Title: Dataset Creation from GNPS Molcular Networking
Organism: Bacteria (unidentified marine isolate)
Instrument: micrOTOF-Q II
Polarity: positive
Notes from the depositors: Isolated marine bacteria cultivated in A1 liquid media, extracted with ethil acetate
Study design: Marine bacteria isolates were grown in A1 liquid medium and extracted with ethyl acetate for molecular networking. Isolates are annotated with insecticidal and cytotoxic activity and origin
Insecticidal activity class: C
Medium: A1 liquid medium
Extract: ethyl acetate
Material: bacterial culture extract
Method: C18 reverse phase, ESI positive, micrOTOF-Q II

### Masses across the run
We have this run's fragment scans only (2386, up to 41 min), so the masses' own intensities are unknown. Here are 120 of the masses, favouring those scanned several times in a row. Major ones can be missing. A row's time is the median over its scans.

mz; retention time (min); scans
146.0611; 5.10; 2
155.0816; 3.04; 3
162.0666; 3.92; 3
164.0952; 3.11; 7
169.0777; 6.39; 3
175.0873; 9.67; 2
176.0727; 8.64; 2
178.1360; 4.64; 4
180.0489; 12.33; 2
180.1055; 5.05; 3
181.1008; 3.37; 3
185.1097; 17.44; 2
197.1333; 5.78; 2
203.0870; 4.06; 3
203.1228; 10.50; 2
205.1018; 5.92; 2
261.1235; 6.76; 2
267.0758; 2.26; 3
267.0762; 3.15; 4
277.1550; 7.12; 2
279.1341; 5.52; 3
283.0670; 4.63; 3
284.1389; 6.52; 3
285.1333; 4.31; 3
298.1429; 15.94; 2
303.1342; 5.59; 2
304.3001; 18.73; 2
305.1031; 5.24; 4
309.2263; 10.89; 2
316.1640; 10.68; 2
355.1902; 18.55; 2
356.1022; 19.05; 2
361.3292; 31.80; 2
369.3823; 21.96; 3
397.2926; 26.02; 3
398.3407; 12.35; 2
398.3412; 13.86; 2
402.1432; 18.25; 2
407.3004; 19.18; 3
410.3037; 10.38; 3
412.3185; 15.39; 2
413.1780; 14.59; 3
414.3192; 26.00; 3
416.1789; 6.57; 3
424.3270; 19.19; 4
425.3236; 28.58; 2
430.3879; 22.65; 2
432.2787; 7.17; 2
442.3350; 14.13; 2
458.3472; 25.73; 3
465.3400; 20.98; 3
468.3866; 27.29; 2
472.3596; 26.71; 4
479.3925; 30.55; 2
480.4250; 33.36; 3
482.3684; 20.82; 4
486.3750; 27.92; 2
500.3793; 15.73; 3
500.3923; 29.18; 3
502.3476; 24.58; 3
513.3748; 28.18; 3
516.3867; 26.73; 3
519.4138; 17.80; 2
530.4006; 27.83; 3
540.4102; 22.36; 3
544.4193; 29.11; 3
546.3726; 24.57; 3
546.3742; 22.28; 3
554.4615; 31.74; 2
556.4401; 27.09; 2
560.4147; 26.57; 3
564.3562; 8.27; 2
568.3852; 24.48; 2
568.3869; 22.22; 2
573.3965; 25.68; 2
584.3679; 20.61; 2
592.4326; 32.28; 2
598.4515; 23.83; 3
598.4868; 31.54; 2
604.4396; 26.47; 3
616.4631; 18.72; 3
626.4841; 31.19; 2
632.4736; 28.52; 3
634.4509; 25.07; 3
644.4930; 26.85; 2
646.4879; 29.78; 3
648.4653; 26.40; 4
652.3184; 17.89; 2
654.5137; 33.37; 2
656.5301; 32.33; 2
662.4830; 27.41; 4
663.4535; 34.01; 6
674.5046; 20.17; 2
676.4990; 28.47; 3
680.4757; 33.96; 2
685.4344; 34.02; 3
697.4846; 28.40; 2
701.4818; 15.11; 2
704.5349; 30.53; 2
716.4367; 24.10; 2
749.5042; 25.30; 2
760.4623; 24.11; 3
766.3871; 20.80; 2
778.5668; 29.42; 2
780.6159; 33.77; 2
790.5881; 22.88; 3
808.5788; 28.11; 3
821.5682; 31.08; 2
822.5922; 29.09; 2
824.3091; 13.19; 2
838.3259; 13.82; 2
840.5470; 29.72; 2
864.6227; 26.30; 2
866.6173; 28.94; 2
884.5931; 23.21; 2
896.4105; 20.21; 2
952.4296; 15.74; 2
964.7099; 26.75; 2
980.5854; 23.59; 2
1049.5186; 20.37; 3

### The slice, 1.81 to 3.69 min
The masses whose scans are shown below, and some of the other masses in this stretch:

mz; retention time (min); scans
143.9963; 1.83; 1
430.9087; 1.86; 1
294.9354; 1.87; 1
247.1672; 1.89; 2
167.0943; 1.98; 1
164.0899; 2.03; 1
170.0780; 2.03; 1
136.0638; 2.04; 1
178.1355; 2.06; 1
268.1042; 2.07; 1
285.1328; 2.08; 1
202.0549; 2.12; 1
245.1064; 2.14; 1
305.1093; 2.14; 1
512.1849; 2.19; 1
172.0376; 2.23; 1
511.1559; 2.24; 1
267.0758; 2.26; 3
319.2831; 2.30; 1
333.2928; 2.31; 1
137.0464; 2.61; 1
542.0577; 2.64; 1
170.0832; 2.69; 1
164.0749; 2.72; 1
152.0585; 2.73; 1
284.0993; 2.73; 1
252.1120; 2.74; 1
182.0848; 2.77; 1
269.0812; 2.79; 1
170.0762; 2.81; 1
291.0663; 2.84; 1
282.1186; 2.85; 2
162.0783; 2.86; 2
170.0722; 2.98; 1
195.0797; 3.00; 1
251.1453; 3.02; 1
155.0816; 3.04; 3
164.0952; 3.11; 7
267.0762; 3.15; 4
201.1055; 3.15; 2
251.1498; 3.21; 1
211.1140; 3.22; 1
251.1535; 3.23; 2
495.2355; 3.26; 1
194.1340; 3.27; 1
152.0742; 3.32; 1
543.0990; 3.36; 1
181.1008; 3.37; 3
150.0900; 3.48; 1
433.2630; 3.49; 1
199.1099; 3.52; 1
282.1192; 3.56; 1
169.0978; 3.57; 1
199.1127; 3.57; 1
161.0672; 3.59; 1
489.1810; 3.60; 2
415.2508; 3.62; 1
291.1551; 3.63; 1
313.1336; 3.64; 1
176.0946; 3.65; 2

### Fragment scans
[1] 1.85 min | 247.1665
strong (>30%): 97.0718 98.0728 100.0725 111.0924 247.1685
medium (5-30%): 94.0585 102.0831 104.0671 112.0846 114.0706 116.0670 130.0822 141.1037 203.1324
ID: Fragments with one fitting formula: 111.0924 C6H11N2+. No formula scored well. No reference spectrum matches.

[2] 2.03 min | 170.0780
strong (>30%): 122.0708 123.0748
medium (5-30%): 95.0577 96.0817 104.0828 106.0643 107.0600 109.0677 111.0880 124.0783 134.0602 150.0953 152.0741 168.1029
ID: Fragments with one fitting formula: 104.0828 C3H10N3O+. No formula scored well. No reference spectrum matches.

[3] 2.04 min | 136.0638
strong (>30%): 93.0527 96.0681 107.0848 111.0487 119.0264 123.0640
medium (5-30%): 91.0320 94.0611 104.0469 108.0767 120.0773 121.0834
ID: No formula scored well. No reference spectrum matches.

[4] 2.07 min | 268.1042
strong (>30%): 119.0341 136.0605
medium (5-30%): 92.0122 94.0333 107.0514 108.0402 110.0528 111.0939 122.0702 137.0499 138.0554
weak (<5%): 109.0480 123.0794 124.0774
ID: Likely Adenosine, Nc1ncnc2c1ncn2C1OC(CO)C(O)C1O (C10H13N5O4, [M+H]+). Estimated probability 0.77. Likely class: Purine nucleosides.
Fragment ions:
- m/z 122.0702 C6H8N3+
- m/z 136.0605 C5H6N5+ protonated adenine
Structure candidates for C10H13N5O4 [M+H]+, most likely first:
- 0.77 Adenosine, Nc1ncnc2c1ncn2C1OC(CO)C(O)C1O
- 0.23 something else

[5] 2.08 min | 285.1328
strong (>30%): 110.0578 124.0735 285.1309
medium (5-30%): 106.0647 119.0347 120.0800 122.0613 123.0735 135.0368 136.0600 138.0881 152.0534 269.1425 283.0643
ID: Appears at about the same time as scan 4, and together they fit one molecule, C10H13N5O4, as [M+H]+ there and [M+NH4]+ here. From this scan alone: No formula scored well. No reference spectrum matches.

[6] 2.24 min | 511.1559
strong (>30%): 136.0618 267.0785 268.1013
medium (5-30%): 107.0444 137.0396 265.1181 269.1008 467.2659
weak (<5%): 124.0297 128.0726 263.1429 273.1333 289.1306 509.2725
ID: Ranked ion formulas (unconfirmed): C22H27N2O12+, score 0.16. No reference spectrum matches.

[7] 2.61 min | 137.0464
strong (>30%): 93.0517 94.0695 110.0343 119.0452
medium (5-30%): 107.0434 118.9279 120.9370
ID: [M+H]+ of C5H4N4O; best candidate, uncertain: Allopurinol, Oc1ncnc2n[nH]cc12. Some main peaks are unassigned, so the spectrum may be mixed.

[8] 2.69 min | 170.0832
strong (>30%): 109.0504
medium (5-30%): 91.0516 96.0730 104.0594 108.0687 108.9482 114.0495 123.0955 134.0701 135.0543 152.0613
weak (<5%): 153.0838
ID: Likely formula C8H11NO3 ([M+H]+, ion C8H12NO3+). This scan alone may not settle the call. Estimated probability 0.83.
Structure candidates for C8H11NO3 [M+H]+, most likely first:
- 0.35 pyridoxine, Cc1ncc(CO)c(CO)c1O
- 0.09 MR93B, CC(O)C(=Cc1cocn1)CO
- 0.56 something else

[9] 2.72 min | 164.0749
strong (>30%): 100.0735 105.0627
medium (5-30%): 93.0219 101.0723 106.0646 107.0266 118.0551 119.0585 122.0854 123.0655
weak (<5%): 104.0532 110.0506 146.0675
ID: Ion formula probably C6H14NO2S+. Estimated probability 0.69.
Fragment ions:
- m/z 100.0735 C5H10NO+
- m/z 104.0532 C4H10NS+

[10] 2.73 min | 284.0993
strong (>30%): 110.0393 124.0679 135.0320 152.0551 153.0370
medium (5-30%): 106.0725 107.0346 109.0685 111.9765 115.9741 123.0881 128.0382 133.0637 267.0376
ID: The ion is C10H14N5O5+. Estimated probability 0.98.

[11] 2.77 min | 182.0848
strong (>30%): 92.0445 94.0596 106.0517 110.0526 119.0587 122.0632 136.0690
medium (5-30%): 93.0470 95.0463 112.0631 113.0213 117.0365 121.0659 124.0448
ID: Losses from the precursor: C2H4O2 to 122.0632. No formula scored well. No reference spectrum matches.

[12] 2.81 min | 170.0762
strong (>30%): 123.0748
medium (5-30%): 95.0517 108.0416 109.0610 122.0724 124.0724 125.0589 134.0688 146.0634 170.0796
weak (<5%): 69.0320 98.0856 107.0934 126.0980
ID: Ion formula probably C7H12N3S+. This scan alone may not settle the call. Some main peaks are unassigned, so the spectrum may be mixed.

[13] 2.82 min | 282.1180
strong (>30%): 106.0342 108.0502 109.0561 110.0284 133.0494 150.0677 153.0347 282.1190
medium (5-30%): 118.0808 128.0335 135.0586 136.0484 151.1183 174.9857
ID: Ion formula probably C11H16N5O4+. This scan alone may not settle the call.

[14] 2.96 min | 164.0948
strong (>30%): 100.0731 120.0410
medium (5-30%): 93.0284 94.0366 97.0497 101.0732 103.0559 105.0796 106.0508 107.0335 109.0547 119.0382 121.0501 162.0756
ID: [M+H]+ of C7H9N5; best candidate, uncertain: 6-dimethylaminopurine, CN(C)c1ncnc2nc[nH]c12. Estimated probability 0.61.
Fragment ions:
- m/z 107.0335 C4H3N4+
- m/z 121.0501 C5H5N4+
Structure candidates for C7H9N5 [M+H]+, most likely first:
- 0.61 6-dimethylaminopurine, CN(C)c1ncnc2nc[nH]c12
- 0.39 something else

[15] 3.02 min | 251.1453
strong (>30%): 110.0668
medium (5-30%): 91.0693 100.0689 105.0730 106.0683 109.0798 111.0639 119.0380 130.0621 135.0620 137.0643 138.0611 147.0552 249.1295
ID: No formula scored well. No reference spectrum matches.

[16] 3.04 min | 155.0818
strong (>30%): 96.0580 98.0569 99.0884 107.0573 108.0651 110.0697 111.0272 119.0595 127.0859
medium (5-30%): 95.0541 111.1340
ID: Ion formula probably C7H11N2O2+. Some main peaks are unassigned, so the spectrum may be mixed.

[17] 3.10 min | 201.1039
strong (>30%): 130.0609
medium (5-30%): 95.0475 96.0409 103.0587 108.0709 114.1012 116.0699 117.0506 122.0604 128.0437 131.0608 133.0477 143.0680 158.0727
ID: No formula scored well. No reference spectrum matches.

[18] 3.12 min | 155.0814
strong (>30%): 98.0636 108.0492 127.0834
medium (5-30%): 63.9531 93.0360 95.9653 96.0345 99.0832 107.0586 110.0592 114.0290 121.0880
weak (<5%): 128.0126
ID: Ion formula probably C7H11N2O2+. The call may need more than this one scan.

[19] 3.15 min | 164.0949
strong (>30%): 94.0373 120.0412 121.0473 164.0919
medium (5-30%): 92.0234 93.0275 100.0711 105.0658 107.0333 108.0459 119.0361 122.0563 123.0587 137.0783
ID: Likely formula C7H9N5 ([M+H]+, ion C7H10N5+).

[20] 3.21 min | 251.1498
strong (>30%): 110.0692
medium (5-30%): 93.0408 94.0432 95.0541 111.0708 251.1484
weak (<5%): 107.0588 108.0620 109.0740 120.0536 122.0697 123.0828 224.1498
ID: Ranked ion formulas (unconfirmed): C12H19N4O2+, score 0.32. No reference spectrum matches.

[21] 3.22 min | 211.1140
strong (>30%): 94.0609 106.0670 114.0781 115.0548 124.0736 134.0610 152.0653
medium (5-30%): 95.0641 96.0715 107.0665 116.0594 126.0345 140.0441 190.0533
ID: No formula scored well. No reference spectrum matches.

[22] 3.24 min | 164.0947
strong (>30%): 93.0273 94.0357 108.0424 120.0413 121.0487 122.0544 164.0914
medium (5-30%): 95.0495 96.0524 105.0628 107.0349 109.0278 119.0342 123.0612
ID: Ion formula probably C7H10N5+. This scan alone may not settle the call.

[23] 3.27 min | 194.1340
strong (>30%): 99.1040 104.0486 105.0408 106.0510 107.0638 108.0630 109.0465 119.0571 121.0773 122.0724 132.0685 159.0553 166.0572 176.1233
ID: Losses from the precursor: H2O to 176.1233. No formula scored well. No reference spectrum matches.

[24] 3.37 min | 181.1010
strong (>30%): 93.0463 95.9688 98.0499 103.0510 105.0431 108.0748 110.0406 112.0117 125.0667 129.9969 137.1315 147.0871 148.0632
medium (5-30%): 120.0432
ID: No formula scored well. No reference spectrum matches.

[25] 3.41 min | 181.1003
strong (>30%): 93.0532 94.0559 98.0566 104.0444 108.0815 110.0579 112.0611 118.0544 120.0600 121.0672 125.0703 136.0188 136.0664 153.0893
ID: No formula scored well. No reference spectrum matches.

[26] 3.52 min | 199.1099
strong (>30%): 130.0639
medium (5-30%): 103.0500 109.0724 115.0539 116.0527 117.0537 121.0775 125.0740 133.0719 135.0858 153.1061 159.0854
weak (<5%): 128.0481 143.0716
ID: Ranked ion formulas (unconfirmed): C9H15N2O3+, score 0.41. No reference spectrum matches.

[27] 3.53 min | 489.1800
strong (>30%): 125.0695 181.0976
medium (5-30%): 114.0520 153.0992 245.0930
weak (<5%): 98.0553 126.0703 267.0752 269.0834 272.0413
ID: Ion formula probably C20H33N4O6S2+. Estimated probability 0.81.
Fragment ions:
- m/z 125.0695 C6H9N2O+

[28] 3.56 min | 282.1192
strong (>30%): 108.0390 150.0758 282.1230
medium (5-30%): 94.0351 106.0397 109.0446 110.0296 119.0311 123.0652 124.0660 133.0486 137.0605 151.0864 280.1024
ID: Losses from the precursor: C5H8O4 to 150.0758. No formula scored well. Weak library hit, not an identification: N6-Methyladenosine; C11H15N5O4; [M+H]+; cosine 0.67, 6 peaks.

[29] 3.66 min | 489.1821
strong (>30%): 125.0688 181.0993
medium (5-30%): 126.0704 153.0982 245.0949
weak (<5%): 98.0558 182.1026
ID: Ion formula probably C20H33N4O6S2+. Estimated probability 0.81.
Fragment ions:
- m/z 125.0688 C6H9N2O+

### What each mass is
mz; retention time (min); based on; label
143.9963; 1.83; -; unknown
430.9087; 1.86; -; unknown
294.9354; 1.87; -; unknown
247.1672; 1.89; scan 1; unknown
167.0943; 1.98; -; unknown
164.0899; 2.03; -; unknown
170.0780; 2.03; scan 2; unknown
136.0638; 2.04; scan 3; unknown
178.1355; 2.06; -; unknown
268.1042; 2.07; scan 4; likely Adenosine, C10H13N5O4 [M+H]+
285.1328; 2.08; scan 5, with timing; probably [M+NH4]+ of the molecule that gives 268.1042 (likely Adenosine)
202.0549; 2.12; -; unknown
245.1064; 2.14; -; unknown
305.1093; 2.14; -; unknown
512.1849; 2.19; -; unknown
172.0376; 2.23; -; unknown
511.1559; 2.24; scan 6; unknown
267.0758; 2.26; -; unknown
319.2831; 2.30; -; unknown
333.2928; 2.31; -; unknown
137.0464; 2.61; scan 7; tentatively Allopurinol, C5H4N4O [M+H]+ (the spectrum may be mixed)
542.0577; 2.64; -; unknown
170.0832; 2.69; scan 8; probably C8H11NO3 [M+H]+
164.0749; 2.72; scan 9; tentatively C6H14NO2S+
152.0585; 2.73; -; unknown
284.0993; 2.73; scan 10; C10H14N5O5+
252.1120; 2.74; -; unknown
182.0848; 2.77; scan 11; unknown
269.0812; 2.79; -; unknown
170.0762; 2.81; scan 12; tentatively C7H12N3S+ (the spectrum may be mixed)
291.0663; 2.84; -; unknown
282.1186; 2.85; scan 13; tentatively C11H16N5O4+
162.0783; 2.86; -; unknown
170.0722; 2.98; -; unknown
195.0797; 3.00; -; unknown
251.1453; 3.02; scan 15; unknown
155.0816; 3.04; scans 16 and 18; tentatively C7H11N2O2+ (the spectrum may be mixed)
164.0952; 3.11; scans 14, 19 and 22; tentatively 6-dimethylaminopurine, C7H9N5 [M+H]+
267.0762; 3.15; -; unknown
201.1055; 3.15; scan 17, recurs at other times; unknown (perhaps background, or a peak's tail)
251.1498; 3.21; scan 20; unknown
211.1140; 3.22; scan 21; unknown
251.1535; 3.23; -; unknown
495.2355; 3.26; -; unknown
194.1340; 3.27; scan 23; unknown
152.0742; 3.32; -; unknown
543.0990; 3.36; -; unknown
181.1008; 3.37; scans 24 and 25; unknown
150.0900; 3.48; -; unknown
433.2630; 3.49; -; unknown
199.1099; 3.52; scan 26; unknown
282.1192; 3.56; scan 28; unknown
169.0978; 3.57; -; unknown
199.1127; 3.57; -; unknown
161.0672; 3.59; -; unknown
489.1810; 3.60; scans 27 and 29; tentatively C20H33N4O6S2+
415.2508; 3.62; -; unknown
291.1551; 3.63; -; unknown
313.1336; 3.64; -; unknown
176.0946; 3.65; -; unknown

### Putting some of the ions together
- At 2.07 min, 2 masses probably come from one molecule, likely Adenosine (C10H13N5O4): 268.1042 [M+H]+ and 285.1328 [M+NH4]+.